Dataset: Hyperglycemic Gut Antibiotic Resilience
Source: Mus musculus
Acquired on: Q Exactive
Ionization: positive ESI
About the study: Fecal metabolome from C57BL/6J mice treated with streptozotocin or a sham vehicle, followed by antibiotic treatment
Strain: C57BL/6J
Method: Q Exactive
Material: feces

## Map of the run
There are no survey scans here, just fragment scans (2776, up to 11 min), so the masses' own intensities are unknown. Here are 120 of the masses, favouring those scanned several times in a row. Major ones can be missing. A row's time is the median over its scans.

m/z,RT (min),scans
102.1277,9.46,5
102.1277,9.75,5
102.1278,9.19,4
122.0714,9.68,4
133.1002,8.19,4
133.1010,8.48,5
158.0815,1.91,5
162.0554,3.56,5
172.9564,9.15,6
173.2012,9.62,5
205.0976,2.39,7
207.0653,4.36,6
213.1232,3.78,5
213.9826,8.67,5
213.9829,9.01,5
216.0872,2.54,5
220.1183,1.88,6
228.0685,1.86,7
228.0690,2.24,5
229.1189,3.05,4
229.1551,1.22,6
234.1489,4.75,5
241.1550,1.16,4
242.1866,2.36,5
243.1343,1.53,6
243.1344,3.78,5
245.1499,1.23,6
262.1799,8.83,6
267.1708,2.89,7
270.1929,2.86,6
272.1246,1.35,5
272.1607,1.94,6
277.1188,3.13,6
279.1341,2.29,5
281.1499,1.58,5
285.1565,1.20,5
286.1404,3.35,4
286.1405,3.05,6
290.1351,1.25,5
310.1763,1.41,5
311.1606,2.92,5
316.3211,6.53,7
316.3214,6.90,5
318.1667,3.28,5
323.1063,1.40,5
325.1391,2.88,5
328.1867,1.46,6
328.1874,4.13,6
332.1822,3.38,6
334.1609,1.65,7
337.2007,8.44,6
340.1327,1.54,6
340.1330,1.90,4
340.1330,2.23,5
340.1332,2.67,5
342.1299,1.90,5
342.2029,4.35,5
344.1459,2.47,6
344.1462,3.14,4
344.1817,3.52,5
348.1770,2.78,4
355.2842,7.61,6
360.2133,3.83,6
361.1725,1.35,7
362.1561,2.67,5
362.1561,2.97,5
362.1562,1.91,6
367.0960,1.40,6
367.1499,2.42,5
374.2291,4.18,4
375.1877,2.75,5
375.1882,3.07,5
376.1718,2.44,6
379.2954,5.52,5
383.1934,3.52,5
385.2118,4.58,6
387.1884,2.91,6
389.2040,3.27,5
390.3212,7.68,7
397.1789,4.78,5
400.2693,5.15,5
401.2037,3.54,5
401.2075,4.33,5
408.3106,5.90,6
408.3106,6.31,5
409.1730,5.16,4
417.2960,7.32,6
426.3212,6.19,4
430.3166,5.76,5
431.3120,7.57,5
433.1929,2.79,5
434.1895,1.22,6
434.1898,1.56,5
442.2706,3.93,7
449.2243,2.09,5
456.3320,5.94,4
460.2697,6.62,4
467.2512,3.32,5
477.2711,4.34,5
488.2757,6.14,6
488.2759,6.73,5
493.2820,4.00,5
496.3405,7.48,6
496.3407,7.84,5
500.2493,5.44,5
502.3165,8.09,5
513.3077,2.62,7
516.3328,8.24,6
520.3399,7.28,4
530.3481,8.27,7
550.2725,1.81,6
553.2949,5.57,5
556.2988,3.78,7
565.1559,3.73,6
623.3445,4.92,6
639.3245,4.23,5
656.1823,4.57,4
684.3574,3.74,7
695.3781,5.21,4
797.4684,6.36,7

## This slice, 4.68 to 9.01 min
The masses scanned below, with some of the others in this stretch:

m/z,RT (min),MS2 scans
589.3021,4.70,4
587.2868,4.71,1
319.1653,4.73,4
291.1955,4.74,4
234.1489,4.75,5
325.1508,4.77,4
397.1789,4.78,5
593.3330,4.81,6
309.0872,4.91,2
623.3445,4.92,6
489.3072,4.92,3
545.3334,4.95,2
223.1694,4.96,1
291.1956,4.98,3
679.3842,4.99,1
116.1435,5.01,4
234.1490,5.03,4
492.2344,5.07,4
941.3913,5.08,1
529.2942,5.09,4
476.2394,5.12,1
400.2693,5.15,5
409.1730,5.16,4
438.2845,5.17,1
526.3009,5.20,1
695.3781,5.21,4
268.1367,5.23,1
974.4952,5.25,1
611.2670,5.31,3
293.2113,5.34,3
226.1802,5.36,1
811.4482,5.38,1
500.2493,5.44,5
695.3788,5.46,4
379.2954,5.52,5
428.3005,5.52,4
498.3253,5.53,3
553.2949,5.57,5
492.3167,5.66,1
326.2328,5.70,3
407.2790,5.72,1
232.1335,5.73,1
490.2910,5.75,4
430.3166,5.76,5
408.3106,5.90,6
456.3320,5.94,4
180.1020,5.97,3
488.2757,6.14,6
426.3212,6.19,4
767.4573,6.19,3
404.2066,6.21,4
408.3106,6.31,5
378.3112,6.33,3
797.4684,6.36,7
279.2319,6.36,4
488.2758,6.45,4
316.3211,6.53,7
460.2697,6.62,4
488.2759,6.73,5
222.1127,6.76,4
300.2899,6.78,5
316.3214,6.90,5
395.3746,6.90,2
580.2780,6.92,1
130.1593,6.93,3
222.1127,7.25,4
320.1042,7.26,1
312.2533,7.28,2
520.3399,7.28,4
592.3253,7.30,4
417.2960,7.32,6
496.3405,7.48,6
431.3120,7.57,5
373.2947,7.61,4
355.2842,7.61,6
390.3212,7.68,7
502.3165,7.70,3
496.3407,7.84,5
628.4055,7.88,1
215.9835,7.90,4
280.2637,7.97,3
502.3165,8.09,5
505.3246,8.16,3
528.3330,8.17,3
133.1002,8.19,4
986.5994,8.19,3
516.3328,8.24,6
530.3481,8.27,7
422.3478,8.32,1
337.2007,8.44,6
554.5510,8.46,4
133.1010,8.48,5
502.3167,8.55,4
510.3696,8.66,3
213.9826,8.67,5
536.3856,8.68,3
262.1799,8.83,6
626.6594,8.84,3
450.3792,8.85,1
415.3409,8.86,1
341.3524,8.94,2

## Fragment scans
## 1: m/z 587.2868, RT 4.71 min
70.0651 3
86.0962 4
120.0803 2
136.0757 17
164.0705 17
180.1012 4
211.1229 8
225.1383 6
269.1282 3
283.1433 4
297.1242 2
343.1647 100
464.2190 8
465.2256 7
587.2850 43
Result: Likely formula C33H38N4O6 ([M+H]+, ion C33H39N4O6+). (p = 0.94). Likely class: Tetrapyrroles and derivatives.
Peaks:
  136.0757 C8H10NO+
  164.0705 C9H10NO2+
  180.1012 C10H14NO2+
  211.1229 C14H15N2+
  225.1383 C15H17N2+
  343.1647 C19H23N2O4+
  464.2190 C26H30N3O5+
  587.2850 precursor
Possible structures for C33H38N4O6 [M+H]+ (probability):
  C=CC1=C(C)C(Cc2[nH]c(C=C3N=C(CC4NC(=O)C(C)=C4C=C)C(C)=C3CCC(=O)O)c(CCC(=O)O)c2C)NC1=O (in silico) (13%)
  none of these (87%)

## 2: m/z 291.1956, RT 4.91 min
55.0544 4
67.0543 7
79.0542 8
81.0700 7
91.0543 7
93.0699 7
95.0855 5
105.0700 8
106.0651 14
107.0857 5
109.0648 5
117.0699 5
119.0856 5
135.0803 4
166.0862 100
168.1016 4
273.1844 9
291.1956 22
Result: Ion formula C18H27O3+; adduct and structure open. Much of the strong signal is not assigned to this ion.

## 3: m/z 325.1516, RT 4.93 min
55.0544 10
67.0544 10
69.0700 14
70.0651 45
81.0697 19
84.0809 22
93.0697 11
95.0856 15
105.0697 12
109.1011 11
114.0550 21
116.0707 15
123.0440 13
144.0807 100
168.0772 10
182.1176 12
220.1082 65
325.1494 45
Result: Likely formula C14H20N4O5 ([M+H]+, ion C14H21N4O5+). (p = 0.83). Likely class: Carboxylic acids and derivatives. A better scan would help confirm this.
Peaks:
  55.0544 C4H7+
  67.0544 C5H7+
  69.0700 C5H9+
  70.0651 C4H8N+
  81.0697 C6H9+
  84.0809 C5H10N+
  93.0697 C7H9+
  95.0856 C7H11+
  105.0697 C8H9+
  109.1011 C8H13+
  114.0550 C5H8NO2+
  116.0707 C5H10NO2+
  123.0440 C7H7O2+
  144.0807 C10H10N+
  168.0772 C7H10N3O2+
  182.1176 C10H16NO2+
  220.1082 C11H14N3O2+
  325.1494 precursor

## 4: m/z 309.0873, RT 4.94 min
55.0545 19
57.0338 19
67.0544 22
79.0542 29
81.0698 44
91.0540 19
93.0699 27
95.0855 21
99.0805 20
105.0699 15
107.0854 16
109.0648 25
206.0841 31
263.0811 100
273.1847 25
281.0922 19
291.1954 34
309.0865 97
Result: Likely formula C17H12N2O4 ([M+H]+, ion C17H13N2O4+).

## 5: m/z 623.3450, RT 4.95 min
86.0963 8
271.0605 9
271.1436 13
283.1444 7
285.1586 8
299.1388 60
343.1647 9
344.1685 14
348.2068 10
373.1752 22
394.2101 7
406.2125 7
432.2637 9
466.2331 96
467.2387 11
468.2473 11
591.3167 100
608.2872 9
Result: Likely formula C34H46N4O7 ([M+H]+, ion C34H47N4O7+). (p = 0.74). Likely class: Tetrapyrroles and derivatives.
Peaks:
  86.0963 C5H12N+
  271.1436 C16H19N2O2+
  283.1444 C17H19N2O2+
  285.1586 C17H21N2O2+
  299.1388 C17H19N2O3+
  343.1647 C19H23N2O4+
  344.1685 C14H24N4O6+•
  348.2068 C22H26N3O+
  373.1752 C20H25N2O5+
  406.2125 C24H28N3O3+
  432.2637 C27H34N3O2+
  466.2331 C26H32N3O5+
  468.2473 C26H34N3O5+
  591.3167 C33H43N4O6+ (CH4O lost)

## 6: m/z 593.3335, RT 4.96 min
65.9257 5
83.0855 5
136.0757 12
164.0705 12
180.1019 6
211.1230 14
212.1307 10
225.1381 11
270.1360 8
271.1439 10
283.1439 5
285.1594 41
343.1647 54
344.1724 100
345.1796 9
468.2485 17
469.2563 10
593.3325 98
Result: Likely formula C33H44N4O6 ([M+H]+, ion C33H45N4O6+). (p = 0.74).
Peaks:
  83.0855 C6H11+
  136.0757 C8H10NO+
  164.0705 C9H10NO2+
  180.1019 C10H14NO2+
  211.1230 C14H15N2+
  225.1381 C15H17N2+
  271.1439 C16H19N2O2+
  283.1439 C17H19N2O2+
  285.1594 C17H21N2O2+
  343.1647 C19H23N2O4+
  344.1724 C19H24N2O4+•
  345.1796 C19H25N2O4+
  468.2485 C26H34N3O5+
  593.3325 precursor
Possible structures for C33H44N4O6 [M+H]+ (probability):
  CCC1=C(C)C(CC2=NC(=Cc3[nH]c(CC4NC(=O)C(C)C4CC)c(C)c3CCC(=O)O)C(CCC(=O)O)=C2C)NC1=O (in silico) (17%)
  none of these (83%)

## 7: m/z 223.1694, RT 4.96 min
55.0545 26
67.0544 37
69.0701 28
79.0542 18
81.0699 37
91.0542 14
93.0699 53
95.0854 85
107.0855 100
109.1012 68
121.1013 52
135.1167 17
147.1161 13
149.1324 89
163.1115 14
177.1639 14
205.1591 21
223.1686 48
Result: Ion formula C14H23O2+; adduct and structure open. (p = 1.00).
Peaks:
  55.0545 C4H7+
  67.0544 C5H7+
  69.0701 C5H9+
  79.0542 C6H7+
  81.0699 C6H9+
  91.0542 C7H7+
  93.0699 C7H9+
  95.0854 C7H11+
  107.0855 C8H11+
  109.1012 C8H13+
  121.1013 C9H13+
  135.1167 C10H15+ (C4H8O2 lost)
  147.1161 C11H15+ (C3H8O2 lost)
  149.1324 C11H17+ (C3H6O2 lost)
  163.1115 C11H15O+ (C3H8O lost)
  177.1639 C13H21+ (CH2O2 lost)
  205.1591 C14H21O+ (H2O lost)
  223.1686 precursor

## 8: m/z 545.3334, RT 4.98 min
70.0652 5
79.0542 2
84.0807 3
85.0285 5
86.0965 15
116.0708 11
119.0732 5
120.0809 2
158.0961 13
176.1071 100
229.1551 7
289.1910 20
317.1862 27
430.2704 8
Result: Likely formula C29H44N4O6 ([M+H]+, ion C29H45N4O6+). (p = 0.76).
Peaks:
  70.0652 C4H8N+
  85.0285 C4H5O2+
  86.0965 C5H12N+
  116.0708 C5H10NO2+
  158.0961 C11H12N+
  176.1071 C11H14NO+
  229.1551 C11H21N2O3+
  289.1910 C17H25N2O2+
  317.1862 C18H25N2O3+
  430.2704 C24H36N3O4+

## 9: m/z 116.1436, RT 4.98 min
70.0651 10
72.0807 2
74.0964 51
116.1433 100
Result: Likely formula C7H17N ([M+H]+, ion C7H18N+). (p = 0.89).
Peaks:
  74.0964 C4H12N+ (C3H6 lost)
  116.1433 precursor
Possible structures for C7H17N [M+H]+ (probability):
  Butylisopropylamine, CCCCNC(C)C (17%)
  methanidyl(dipropyl)azanium, [CH2-][NH+](CCC)CCC (3%)
  none of these (80%)

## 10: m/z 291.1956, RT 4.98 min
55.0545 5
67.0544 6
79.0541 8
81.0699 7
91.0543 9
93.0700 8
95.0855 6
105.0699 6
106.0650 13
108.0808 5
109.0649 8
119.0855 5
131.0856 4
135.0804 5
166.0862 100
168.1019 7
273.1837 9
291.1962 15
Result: Ion formula C18H27O3+; adduct and structure open. Much of the strong signal is not assigned to this ion.

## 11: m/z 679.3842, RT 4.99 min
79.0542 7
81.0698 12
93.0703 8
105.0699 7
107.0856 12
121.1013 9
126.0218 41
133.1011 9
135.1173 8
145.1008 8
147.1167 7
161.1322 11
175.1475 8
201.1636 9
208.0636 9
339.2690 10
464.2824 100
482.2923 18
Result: Likely formula C32H55NO11S ([M+NH4]+, ion C32H59N2O11S+). (p = 0.95). Likely class: Steroids and steroid derivatives.
Peaks:
  79.0542 C6H7+
  81.0698 C6H9+
  93.0703 C7H9+
  105.0699 C8H9+
  107.0856 C8H11+
  121.1013 C9H13+
  126.0218 C2H8NO3S+
  133.1011 C10H13+
  135.1173 C10H15+
  145.1008 C11H13+
  147.1167 C11H15+
  161.1322 C12H17+
  175.1475 C13H19+
  201.1636 C15H21+
  208.0636 C7H14NO4S+
  339.2690 C24H35O+
Possible structures for C32H55NO11S [M+NH4]+ (probability):
  CC(CCC(=O)NCCS(=O)(=O)O)C1CCC2C3C(O)CC4CC(OC5OC(CO)C(O)C(O)C5O)CCC4(C)C3CCC12C (in silico) (9%)
  CC(CCC(=O)NCCS(=O)(=O)O)C1CCC2C3C(OC4OC(CO)C(O)C(O)C4O)CC4CC(O)CCC4(C)C3CCC12C (in silico) (3%)
  none of these (88%)

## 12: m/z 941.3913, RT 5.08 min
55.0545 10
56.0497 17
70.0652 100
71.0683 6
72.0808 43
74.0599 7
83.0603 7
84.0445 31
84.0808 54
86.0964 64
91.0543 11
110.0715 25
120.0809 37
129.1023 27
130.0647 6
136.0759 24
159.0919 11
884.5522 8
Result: Fragments with one fitting formula: 159.0919 C10H11N2+, 136.0759 C8H10NO+, 130.0647 C9H8N+, 129.1023 C6H13N2O+, 120.0809 C8H10N+, 91.0543 C7H7+, 86.0964 C5H12N+, 84.0808 C5H10N+, 84.0445 C4H6NO+, 83.0603 C4H7N2+, 74.0599 C3H8NO+, 72.0808 C4H10N+, 70.0652 C4H8N+, 56.0497 C3H6N+, 55.0545 C4H7+. No confident formula. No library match.

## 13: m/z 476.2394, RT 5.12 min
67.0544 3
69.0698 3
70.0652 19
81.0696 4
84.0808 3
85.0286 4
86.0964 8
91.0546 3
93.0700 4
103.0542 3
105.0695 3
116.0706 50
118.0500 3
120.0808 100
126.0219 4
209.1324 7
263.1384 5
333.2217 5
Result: Likely formula C24H33N3O7 ([M+H]+, ion C24H34N3O7+). (p = 0.97). Likely class: Carboxylic acids and derivatives.
Peaks:
  70.0652 C4H8N+
  85.0286 C4H5O2+
  86.0964 C5H12N+
  93.0700 C7H9+
  116.0706 C5H10NO2+
  120.0808 C8H10N+
  209.1324 C16H17+
  263.1384 C14H19N2O3+
Possible structures for C24H33N3O7 [M+H]+ (probability):
  CCC(C)C(NC(=O)CCC(=O)O)C(=O)NC(Cc1ccccc1)C(=O)N1CCCC1C(=O)O (in silico) (17%)
  none of these (83%)

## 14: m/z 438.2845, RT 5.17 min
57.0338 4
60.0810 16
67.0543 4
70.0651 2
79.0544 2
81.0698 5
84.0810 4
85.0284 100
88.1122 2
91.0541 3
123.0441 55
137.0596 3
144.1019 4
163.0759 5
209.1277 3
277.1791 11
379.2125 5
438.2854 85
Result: Level 3: CAR 17:4;O2 | C24H39NO6 | [M+H]+.
Peaks:
  60.0810 C3H10N+
  81.0698 C6H9+
  84.0810 C5H10N+
  85.0284 C4H5O2+
  123.0441 C7H7O2+
  163.0759 C10H11O2+
  277.1791 C17H25O3+
  379.2125 C21H31O6+ (C3H9N lost)
  438.2854 precursor

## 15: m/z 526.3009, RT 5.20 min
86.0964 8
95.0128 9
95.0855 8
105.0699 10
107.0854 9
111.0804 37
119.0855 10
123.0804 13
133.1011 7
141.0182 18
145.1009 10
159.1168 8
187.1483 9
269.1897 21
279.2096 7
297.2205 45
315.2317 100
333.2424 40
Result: Likely formula C27H40O9 ([M+NH4]+, ion C27H44NO9+). (p = 0.98). Likely class: Steroids and steroid derivatives.
Peaks:
  95.0128 C5H3O2+
  95.0855 C7H11+
  105.0699 C8H9+
  107.0854 C8H11+
  111.0804 C7H11O+
  119.0855 C9H11+
  123.0804 C8H11O+
  133.1011 C10H13+
  141.0182 C6H5O4+
  145.1009 C11H13+
  159.1168 C12H15+
  187.1483 C14H19+
  269.1897 C19H25O+
  279.2096 C21H27+
  297.2205 C21H29O+
  315.2317 C21H31O2+
  333.2424 C21H33O3+

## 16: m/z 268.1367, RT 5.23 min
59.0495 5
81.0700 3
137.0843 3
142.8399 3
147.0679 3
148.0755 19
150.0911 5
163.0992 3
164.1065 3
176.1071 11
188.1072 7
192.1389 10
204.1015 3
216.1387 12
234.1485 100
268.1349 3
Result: Likely formula C14H21NO2S ([M+H]+, ion C14H22NO2S+). (p = 0.82).
Peaks:
  59.0495 C3H7O+
  148.0755 C9H10NO+
  150.0911 C9H12NO+
  176.1071 C11H14NO+ (C3H8OS lost)
  188.1072 C12H14NO+
  192.1389 C12H18NO+ (C2H4OS lost)
  216.1387 C14H18NO+
  234.1485 C14H20NO2+ (H2S lost)
  268.1349 precursor

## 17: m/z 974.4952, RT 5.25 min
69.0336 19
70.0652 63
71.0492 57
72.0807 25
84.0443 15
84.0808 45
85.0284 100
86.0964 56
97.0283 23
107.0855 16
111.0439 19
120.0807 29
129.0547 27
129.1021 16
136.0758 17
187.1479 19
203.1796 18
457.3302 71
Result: Ion formula C47H76NO20+; adduct and structure open. (p = 1.00).
Peaks:
  69.0336 C4H5O+
  71.0492 C4H7O+
  85.0284 C4H5O2+
  97.0283 C5H5O2+
  107.0855 C8H11+
  111.0439 C6H7O2+
  129.0547 C6H9O3+
  187.1479 C14H19+
  203.1796 C15H23+
  457.3302 C29H45O4+

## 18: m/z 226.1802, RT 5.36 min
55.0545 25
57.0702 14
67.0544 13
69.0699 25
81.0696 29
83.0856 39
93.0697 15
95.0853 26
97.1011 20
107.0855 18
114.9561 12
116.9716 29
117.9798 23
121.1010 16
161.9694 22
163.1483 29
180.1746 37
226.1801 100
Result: Ion formula probably C13H24NO2+. (p = 0.81).
Peaks:
  55.0545 C4H7+
  57.0702 C4H9+
  67.0544 C5H7+
  69.0699 C5H9+
  81.0696 C6H9+
  83.0856 C6H11+
  93.0697 C7H9+
  95.0853 C7H11+
  97.1011 C7H13+
  107.0855 C8H11+
  121.1010 C9H13+
  163.1483 C12H19+ (CH5NO2 lost)
  180.1746 C12H22N+ (CH2O2 lost)
  226.1801 precursor
Possible structures for C13H25NO3 [M+H-H2O]+ (probability):
  13-amino-13-oxotridecanoic acid, NC(=O)CCCCCCCCCCCC(=O)O (in silico) (11%)
  none of these (89%)

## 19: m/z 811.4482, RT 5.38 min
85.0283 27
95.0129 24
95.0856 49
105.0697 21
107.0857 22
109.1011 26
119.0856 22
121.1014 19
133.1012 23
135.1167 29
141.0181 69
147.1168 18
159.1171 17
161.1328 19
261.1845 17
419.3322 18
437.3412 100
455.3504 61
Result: Fragments with one fitting formula: 161.1328 C12H17+, 159.1171 C12H15+, 147.1168 C11H15+, 135.1167 C10H15+, 133.1012 C10H13+, 121.1014 C9H13+, 119.0856 C9H11+, 109.1011 C8H13+, 107.0857 C8H11+, 105.0697 C8H9+, 95.0856 C7H11+, 95.0129 C5H3O2+, 85.0283 C4H5O2+. No confident formula. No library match.

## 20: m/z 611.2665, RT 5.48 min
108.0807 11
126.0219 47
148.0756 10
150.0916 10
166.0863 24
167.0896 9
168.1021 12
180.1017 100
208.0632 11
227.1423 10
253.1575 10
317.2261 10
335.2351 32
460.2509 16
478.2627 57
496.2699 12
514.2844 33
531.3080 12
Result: Likely formula C26H43NO10S2 ([M+NH4]+, ion C26H47N2O10S2+). (p = 0.71).
Peaks:
  108.0807 C7H10N+
  126.0219 C2H8NO3S+
  148.0756 C9H10NO+
  150.0916 C9H12NO+
  166.0863 C9H12NO2+
  168.1021 C9H14NO2+
  180.1017 C10H14NO2+
  208.0632 C7H14NO4S+
  227.1423 C16H19O+
  335.2351 C16H35N2O3S+
  460.2509 C23H40O7S+•
  478.2627 C22H40NO10+
  514.2844 C26H44NO7S+ (H3NO3S lost)
  531.3080 C26H47N2O7S+ (SO3 lost)
Possible structures for C26H43NO10S2 [M+NH4]+ (probability):
  CC(CCC(=O)NCCS(=O)(=O)O)C1CCC2C3C(=O)CC4CC(OS(=O)(=O)O)CCC4(C)C3CC(O)C12C (in silico) (10%)
  none of these (90%)

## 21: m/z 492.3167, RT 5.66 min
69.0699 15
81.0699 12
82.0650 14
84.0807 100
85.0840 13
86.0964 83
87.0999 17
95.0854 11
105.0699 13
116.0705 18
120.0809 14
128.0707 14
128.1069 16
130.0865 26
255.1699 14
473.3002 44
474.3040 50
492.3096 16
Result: C24H46NO9+ fits the precursor's mass; [M+H]+ of C24H45NO9. Structure not assigned.
Peaks:
  69.0699 C5H9+
  81.0699 C6H9+
  82.0650 C5H8N+
  84.0807 C5H10N+
  86.0964 C5H12N+
  95.0854 C7H11+
  105.0699 C8H9+
  116.0705 C5H10NO2+
  120.0809 C8H10N+
  128.0707 C6H10NO2+
  128.1069 C7H14NO+
  130.0865 C6H12NO2+
  473.3002 C24H43NO8+•
  474.3040 C24H44NO8+ (H2O lost)

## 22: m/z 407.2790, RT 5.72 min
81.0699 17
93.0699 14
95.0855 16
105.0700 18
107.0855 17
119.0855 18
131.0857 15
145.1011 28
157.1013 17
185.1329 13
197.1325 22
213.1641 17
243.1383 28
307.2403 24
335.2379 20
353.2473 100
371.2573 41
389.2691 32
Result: Likely formula C24H38O5 ([M+H]+, ion C24H39O5+). (p = 0.99). Likely class: Steroids and steroid derivatives.
Peaks:
  81.0699 C6H9+
  93.0699 C7H9+
  95.0855 C7H11+
  105.0700 C8H9+
  107.0855 C8H11+
  119.0855 C9H11+
  131.0857 C10H11+
  145.1011 C11H13+
  157.1013 C12H13+
  185.1329 C14H17+
  197.1325 C15H17+
  213.1641 C16H21+
  335.2379 C24H31O+
  353.2473 C24H33O2+ (3 H2O lost)
  371.2573 C24H35O3+ (2 H2O lost)
  389.2691 C24H37O4+ (H2O lost)
Possible structures for C24H38O5 [M+H]+ (probability):
  3-alpha-7-beta-12-keto, CC(CCC(=O)O)C1CCC2C3C(O)CC4CC(O)CCC4(C)C3CC(=O)C12C (39%)
  CC(CCC(=O)O)C1CC(=O)C2C3CCC4CC(O)CCC4(C)C3CC(O)C12C (4%)
  none of these (57%)

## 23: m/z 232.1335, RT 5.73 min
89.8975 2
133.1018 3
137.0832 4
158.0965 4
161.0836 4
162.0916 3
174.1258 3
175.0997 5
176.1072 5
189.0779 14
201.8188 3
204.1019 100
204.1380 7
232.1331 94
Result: Ion formula C14H18NO2+; adduct and structure open. (p = 0.99).
Peaks:
  158.0965 C11H12N+ (C3H6O2 lost)
  176.1072 C11H14NO+ (C3H4O lost)
  189.0779 C11H11NO2+•
  204.1019 C12H14NO2+ (C2H4 lost)
  204.1380 C13H18NO+ (CO lost)
  232.1331 precursor
Possible structures for C14H17NO2 [M+H]+ (probability):
  6-ethoxy-2,2,4-trimethylquinolin-8-one, CCOC1=CC(=O)C2=NC(C)(C)C=C(C)C2=C1 (16%)
  none of these (84%)

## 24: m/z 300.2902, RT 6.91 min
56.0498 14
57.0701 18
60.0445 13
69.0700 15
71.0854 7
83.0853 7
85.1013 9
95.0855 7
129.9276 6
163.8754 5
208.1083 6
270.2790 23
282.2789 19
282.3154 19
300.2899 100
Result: Ion formula C18H38NO2+; adduct and structure open. (p = 1.00).
Peaks:
  56.0498 C3H6N+
  57.0701 C4H9+
  60.0445 C2H6NO+
  69.0700 C5H9+
  71.0854 C5H11+
  83.0853 C6H11+
  85.1013 C6H13+
  95.0855 C7H11+
  270.2790 C17H36NO+ (CH2O lost)
  282.2789 C18H36NO+ (H2O lost)
  300.2899 precursor
Possible structures (probability):
  3-dehydro-sphinganine, CCCCCCCCCCCCCCCC(=O)C(N)CO as [M+H]+ (16%)
  N,N-bis(hydroxymethyl)hexadecan-1-amine oxide, CCCCCCCCCCCCCCCC[N+]([O-])(CO)CO as [M+H-H2O]+ (5%)
  none of these (79%)

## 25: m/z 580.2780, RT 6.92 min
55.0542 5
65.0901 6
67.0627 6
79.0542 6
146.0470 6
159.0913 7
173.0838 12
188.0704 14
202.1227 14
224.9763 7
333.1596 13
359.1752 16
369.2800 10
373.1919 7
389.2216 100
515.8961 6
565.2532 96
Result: Fragments with one fitting formula: 159.0913 C10H11N2+, 79.0542 C6H7+. No confident formula. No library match.

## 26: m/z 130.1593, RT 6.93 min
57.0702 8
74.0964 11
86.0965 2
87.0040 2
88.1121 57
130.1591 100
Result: Ion formula C8H20N+; adduct and structure open. Possibly formed in the source. (p = 1.00).
Peaks:
  57.0702 C4H9+ (C4H11N lost)
  74.0964 C4H12N+ (C4H8 lost)
  86.0965 C5H12N+ (C3H8 lost)
  88.1121 C5H14N+ (C3H6 lost)
  130.1591 precursor

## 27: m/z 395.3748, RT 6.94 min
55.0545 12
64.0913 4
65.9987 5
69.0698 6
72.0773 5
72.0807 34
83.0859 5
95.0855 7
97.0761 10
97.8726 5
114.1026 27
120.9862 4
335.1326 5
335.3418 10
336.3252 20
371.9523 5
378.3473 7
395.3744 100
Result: Likely formula C23H46N4O ([M+H]+, ion C23H47N4O+). (p = 0.94).
Peaks:
  55.0545 C4H7+
  69.0698 C5H9+
  72.0807 C4H10N+
  83.0859 C6H11+
  95.0855 C7H11+
  97.0761 C5H9N2+
  114.1026 C5H12N3+
  335.3418 C22H43N2+ (CH4N2O lost)
  336.3252 C22H42NO+ (CH5N3 lost)
  378.3473 C23H44N3O+ (NH3 lost)
  395.3744 precursor

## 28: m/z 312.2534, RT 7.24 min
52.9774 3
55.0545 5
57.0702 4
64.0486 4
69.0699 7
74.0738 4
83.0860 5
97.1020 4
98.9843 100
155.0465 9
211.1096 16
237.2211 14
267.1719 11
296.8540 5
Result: Ion formula probably C18H34NO3+. The call may need more than this one scan. Much of the strong signal is not assigned to this ion.

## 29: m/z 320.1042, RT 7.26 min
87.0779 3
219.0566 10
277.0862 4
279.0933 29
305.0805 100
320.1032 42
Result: Formula candidates: C17H19ClNO3+, score 0.11. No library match.

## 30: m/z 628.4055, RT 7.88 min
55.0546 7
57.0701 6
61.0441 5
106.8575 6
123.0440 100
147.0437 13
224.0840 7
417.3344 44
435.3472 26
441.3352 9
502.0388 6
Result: Fragments with one fitting formula: 123.0440 C7H7O2+, 57.0701 C4H9+, 55.0546 C4H7+. No confident formula. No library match.

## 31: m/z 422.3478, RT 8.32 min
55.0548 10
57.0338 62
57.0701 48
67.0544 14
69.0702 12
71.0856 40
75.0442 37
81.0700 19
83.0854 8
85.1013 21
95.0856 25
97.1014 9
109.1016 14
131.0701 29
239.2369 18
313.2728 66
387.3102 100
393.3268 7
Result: Tentatively [3-(2,3-dihydroxypropoxy)-2-hydroxypropyl] hexadecanoate, CCCCCCCCCCCCCCCC(=O)OCC(O)COCC(O)CO or a related isomer (C22H44O6, [M+NH4]+). (p = 0.52).
Peaks:
  55.0548 C4H7+
  57.0338 C3H5O+
  57.0701 C4H9+
  67.0544 C5H7+
  69.0702 C5H9+
  71.0856 C5H11+
  75.0442 C3H7O2+
  81.0700 C6H9+
  83.0854 C6H11+
  85.1013 C6H13+
  95.0856 C7H11+
  97.1014 C7H13+
  109.1016 C8H13+
  131.0701 C6H11O3+
  313.2728 C19H37O3+
  387.3102 C22H43O5+ (H2O + NH3 lost)
Possible structures for C22H44O6 [M+NH4]+ (probability):
  [3-(2,3-dihydroxypropoxy)-2-hydroxypropyl] hexadecanoate, CCCCCCCCCCCCCCCC(=O)OCC(O)COCC(O)CO (42%)
  CC(C)CCCCCCCCCCCCC(=O)OCC(O)COCC(O)CO (5%)
  CCCCCCCCCCCCCCCC(=O)OC(CO)COCC(O)CO (in silico) (5%)
  [2-(2,3-dihydroxypropoxy)-3-hydroxypropyl] hexadecanoate, CCCCCCCCCCCCCCCC(=O)OCC(CO)OCC(O)CO (4%)
  none of these (44%)

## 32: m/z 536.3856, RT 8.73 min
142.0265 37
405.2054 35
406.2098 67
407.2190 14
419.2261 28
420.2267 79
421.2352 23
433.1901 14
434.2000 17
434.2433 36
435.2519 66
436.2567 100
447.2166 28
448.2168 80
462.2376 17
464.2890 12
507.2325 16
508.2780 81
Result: Ion formula C31H55NO4P+; adduct and structure open. A better scan would help confirm this.

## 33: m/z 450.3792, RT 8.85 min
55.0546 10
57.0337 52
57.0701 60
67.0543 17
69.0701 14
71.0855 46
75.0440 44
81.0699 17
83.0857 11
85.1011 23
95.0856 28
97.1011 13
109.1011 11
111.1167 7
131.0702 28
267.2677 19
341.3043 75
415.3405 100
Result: Tentatively 3-(2,3-Dihydroxypropoxy)-2-hydroxypropyl stearate, CCCCCCCCCCCCCCCCCC(=O)OCC(O)COCC(O)CO or a related isomer (C24H48O6, [M+NH4]+). (p = 0.54). Likely class: Glycerolipids.
Peaks:
  55.0546 C4H7+
  57.0337 C3H5O+
  57.0701 C4H9+
  67.0543 C5H7+
  69.0701 C5H9+
  71.0855 C5H11+
  75.0440 C3H7O2+
  81.0699 C6H9+
  83.0857 C6H11+
  85.1011 C6H13+
  95.0856 C7H11+
  97.1011 C7H13+
  109.1011 C8H13+
  111.1167 C8H15+
  131.0702 C6H11O3+
  341.3043 C21H41O3+
  415.3405 C24H47O5+ (H2O + NH3 lost)

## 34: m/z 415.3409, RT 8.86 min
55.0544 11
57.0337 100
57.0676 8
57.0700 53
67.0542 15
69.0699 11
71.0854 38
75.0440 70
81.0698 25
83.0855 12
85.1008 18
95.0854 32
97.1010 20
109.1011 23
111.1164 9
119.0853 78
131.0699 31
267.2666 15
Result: Appears at about the same time as scan 33, and the two masses fit one molecule, C24H48O6, as [M+NH4]+ there and [M+H-H2O]+ here. The ion is then C24H47O5+.
Peaks:
  55.0544 C4H7+
  57.0337 C3H5O+
  57.0700 C4H9+
  67.0542 C5H7+
  69.0699 C5H9+
  71.0854 C5H11+
  75.0440 C3H7O2+
  81.0698 C6H9+
  83.0855 C6H11+
  85.1008 C6H13+
  95.0854 C7H11+
  97.1010 C7H13+
  109.1011 C8H13+
  111.1164 C8H15+
  119.0853 C9H11+
  131.0699 C6H11O3+
Possible structures for C24H48O6 [M+H-H2O]+ (probability):
  3-(2,3-Dihydroxypropoxy)-2-hydroxypropyl stearate, CCCCCCCCCCCCCCCCCC(=O)OCC(O)COCC(O)CO (11%)
  [2-(2,3-dihydroxypropoxy)-3-hydroxypropyl] octadecanoate, CCCCCCCCCCCCCCCCCC(=O)OCC(CO)OCC(O)CO (3%)
  none of these (86%)

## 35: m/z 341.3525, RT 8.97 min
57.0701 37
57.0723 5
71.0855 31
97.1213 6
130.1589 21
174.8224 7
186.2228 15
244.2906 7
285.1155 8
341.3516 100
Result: Likely formula C21H44N2O ([M+H]+, ion C21H45N2O+). (p = 0.90). Likely class: Organic carbonic acids and derivatives. A better scan would help confirm this.
Peaks:
  57.0701 C4H9+
  71.0855 C5H11+
  130.1589 C8H20N+
  341.3516 precursor
Possible structures for C21H44N2O [M+H]+ (probability):
  1,1-dibutyl-3-dodecylurea, CCCCCCCCCCCCNC(=O)N(CCCC)CCCC (39%)
  none of these (61%)

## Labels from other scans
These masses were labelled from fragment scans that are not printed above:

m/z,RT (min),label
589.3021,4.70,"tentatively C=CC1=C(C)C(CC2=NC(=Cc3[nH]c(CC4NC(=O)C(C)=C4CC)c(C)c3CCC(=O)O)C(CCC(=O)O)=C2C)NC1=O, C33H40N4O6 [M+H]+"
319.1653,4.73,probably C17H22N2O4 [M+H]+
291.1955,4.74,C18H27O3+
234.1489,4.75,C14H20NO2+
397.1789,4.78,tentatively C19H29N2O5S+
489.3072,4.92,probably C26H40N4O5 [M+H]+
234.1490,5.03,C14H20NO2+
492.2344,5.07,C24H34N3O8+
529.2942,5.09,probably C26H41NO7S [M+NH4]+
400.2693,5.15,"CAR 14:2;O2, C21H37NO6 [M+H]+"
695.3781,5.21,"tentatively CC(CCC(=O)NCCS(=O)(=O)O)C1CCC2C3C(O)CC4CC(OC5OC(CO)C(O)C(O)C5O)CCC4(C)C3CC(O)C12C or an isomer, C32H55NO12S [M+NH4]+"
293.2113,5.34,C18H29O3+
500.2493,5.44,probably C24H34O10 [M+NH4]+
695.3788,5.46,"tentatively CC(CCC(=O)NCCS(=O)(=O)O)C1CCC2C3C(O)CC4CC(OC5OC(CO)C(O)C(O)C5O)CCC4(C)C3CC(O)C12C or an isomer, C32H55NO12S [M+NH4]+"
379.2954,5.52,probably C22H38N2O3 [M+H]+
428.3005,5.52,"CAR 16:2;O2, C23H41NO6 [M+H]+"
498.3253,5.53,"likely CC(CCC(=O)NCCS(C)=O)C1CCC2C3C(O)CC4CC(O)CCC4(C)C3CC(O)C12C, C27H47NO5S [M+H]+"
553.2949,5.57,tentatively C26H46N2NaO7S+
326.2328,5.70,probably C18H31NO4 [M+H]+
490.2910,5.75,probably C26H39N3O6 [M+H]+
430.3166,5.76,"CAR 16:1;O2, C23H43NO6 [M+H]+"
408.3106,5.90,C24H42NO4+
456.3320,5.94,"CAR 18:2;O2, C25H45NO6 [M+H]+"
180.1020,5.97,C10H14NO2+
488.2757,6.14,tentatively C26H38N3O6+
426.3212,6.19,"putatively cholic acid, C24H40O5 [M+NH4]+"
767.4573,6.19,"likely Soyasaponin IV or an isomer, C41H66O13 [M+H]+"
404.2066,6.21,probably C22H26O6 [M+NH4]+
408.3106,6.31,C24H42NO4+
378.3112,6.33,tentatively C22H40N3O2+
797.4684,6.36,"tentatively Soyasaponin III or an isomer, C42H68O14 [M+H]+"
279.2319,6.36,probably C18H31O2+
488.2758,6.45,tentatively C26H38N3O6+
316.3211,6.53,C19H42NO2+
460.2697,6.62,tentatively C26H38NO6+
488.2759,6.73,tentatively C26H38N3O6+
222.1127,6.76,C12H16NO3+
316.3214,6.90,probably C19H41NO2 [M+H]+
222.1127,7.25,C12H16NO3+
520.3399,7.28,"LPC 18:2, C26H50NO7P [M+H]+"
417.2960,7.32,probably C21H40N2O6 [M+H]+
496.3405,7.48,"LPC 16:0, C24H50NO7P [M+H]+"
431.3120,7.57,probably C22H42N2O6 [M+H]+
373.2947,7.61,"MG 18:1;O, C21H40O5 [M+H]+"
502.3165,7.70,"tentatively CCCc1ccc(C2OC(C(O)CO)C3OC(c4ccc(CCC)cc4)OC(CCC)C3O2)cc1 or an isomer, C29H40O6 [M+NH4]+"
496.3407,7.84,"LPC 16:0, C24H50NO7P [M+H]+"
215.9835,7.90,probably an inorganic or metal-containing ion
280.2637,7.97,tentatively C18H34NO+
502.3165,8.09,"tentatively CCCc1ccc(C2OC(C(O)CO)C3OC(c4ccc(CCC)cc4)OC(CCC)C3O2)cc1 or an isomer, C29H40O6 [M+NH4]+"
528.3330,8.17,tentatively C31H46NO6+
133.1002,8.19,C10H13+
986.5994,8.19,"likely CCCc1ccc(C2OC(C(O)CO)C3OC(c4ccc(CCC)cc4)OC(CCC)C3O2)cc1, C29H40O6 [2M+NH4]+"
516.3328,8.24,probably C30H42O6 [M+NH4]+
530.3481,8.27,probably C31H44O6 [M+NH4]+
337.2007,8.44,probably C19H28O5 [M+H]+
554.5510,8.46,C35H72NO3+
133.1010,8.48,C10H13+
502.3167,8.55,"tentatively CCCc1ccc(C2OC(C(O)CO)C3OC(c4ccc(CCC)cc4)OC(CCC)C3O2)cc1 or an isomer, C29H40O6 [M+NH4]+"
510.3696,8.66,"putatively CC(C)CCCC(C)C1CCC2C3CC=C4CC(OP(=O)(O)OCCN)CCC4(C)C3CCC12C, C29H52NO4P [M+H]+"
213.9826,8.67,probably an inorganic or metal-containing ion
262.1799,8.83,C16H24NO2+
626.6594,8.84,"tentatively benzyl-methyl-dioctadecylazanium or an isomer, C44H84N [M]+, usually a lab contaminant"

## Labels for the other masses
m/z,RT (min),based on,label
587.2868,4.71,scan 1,probably C33H38N4O6 [M+H]+
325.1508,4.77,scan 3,probably C14H20N4O5 [M+H]+
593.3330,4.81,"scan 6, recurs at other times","probably C33H44N4O6 [M+H]+ (perhaps background, or a peak's tail)"
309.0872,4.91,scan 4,probably C17H12N2O4 [M+H]+
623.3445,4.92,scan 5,probably C34H46N4O7 [M+H]+
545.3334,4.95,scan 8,probably C29H44N4O6 [M+H]+
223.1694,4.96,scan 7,C14H23O2+
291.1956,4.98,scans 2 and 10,probably C18H27O3+ (the spectrum may be mixed)
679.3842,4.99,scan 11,probably C32H55NO11S [M+NH4]+
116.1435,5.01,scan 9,probably C7H17N [M+H]+
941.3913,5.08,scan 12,unknown
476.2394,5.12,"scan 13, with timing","probably C24H33N3O7 [M+H]+, though it may just be [M+K]+ of the molecule that gives 438.2845 (CAR 17:4;O2)"
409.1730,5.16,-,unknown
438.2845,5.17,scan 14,"CAR 17:4;O2, C24H39NO6 [M+H]+"
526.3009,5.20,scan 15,probably C27H40O9 [M+NH4]+
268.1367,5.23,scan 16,probably C14H21NO2S [M+H]+
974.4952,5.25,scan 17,C47H76NO20+
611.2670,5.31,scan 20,probably C26H43NO10S2 [M+NH4]+
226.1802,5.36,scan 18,tentatively C13H24NO2+
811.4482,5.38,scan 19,unknown
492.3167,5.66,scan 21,probably C24H45NO9 [M+H]+
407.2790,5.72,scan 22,probably C24H38O5 [M+H]+
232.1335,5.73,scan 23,C14H18NO2+
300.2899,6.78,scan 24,C18H38NO2+
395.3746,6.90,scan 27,probably C23H46N4O [M+H]+
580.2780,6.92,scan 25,unknown
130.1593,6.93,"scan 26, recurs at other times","C8H20N+ (perhaps background, or a peak's tail)"
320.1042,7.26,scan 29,unknown
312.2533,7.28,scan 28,tentatively C18H34NO3+ (the spectrum may be mixed)
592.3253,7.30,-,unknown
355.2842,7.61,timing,probably [M+H-H2O]+ of the molecule that gives 373.2947 (MG 18:1;O)
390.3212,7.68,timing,probably [M+NH4]+ of the molecule that gives 373.2947 (MG 18:1;O)
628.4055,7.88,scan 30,unknown
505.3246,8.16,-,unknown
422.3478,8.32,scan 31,"tentatively [3-(2,3-dihydroxypropoxy)-2-hydroxypropyl] hexadecanoate or an isomer, C22H44O6 [M+NH4]+, usually a lab contaminant"
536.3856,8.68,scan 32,probably C31H55NO4P+
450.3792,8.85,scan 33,"tentatively 3-(2,3-Dihydroxypropoxy)-2-hydroxypropyl stearate or an isomer, C24H48O6 [M+NH4]+, usually a lab contaminant"
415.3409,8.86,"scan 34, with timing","probably [M+H-H2O]+ of the molecule that gives 450.3792 (C24H48O6), usually a lab contaminant"
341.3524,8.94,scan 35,probably C21H44N2O [M+H]+

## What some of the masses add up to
- At 7.61 min, 3 masses probably come from one molecule, MG 18:1;O (C21H40O5): 373.2947 [M+H]+, 390.3212 [M+NH4]+ and 355.2842 [M+H-H2O]+.
- At 8.85 min, 2 masses probably come from one molecule, tentatively 3-(2,3-Dihydroxypropoxy)-2-hydroxypropyl stearate or an isomer (C24H48O6), usually a lab contaminant: 450.3792 [M+NH4]+ and 415.3409 [M+H-H2O]+.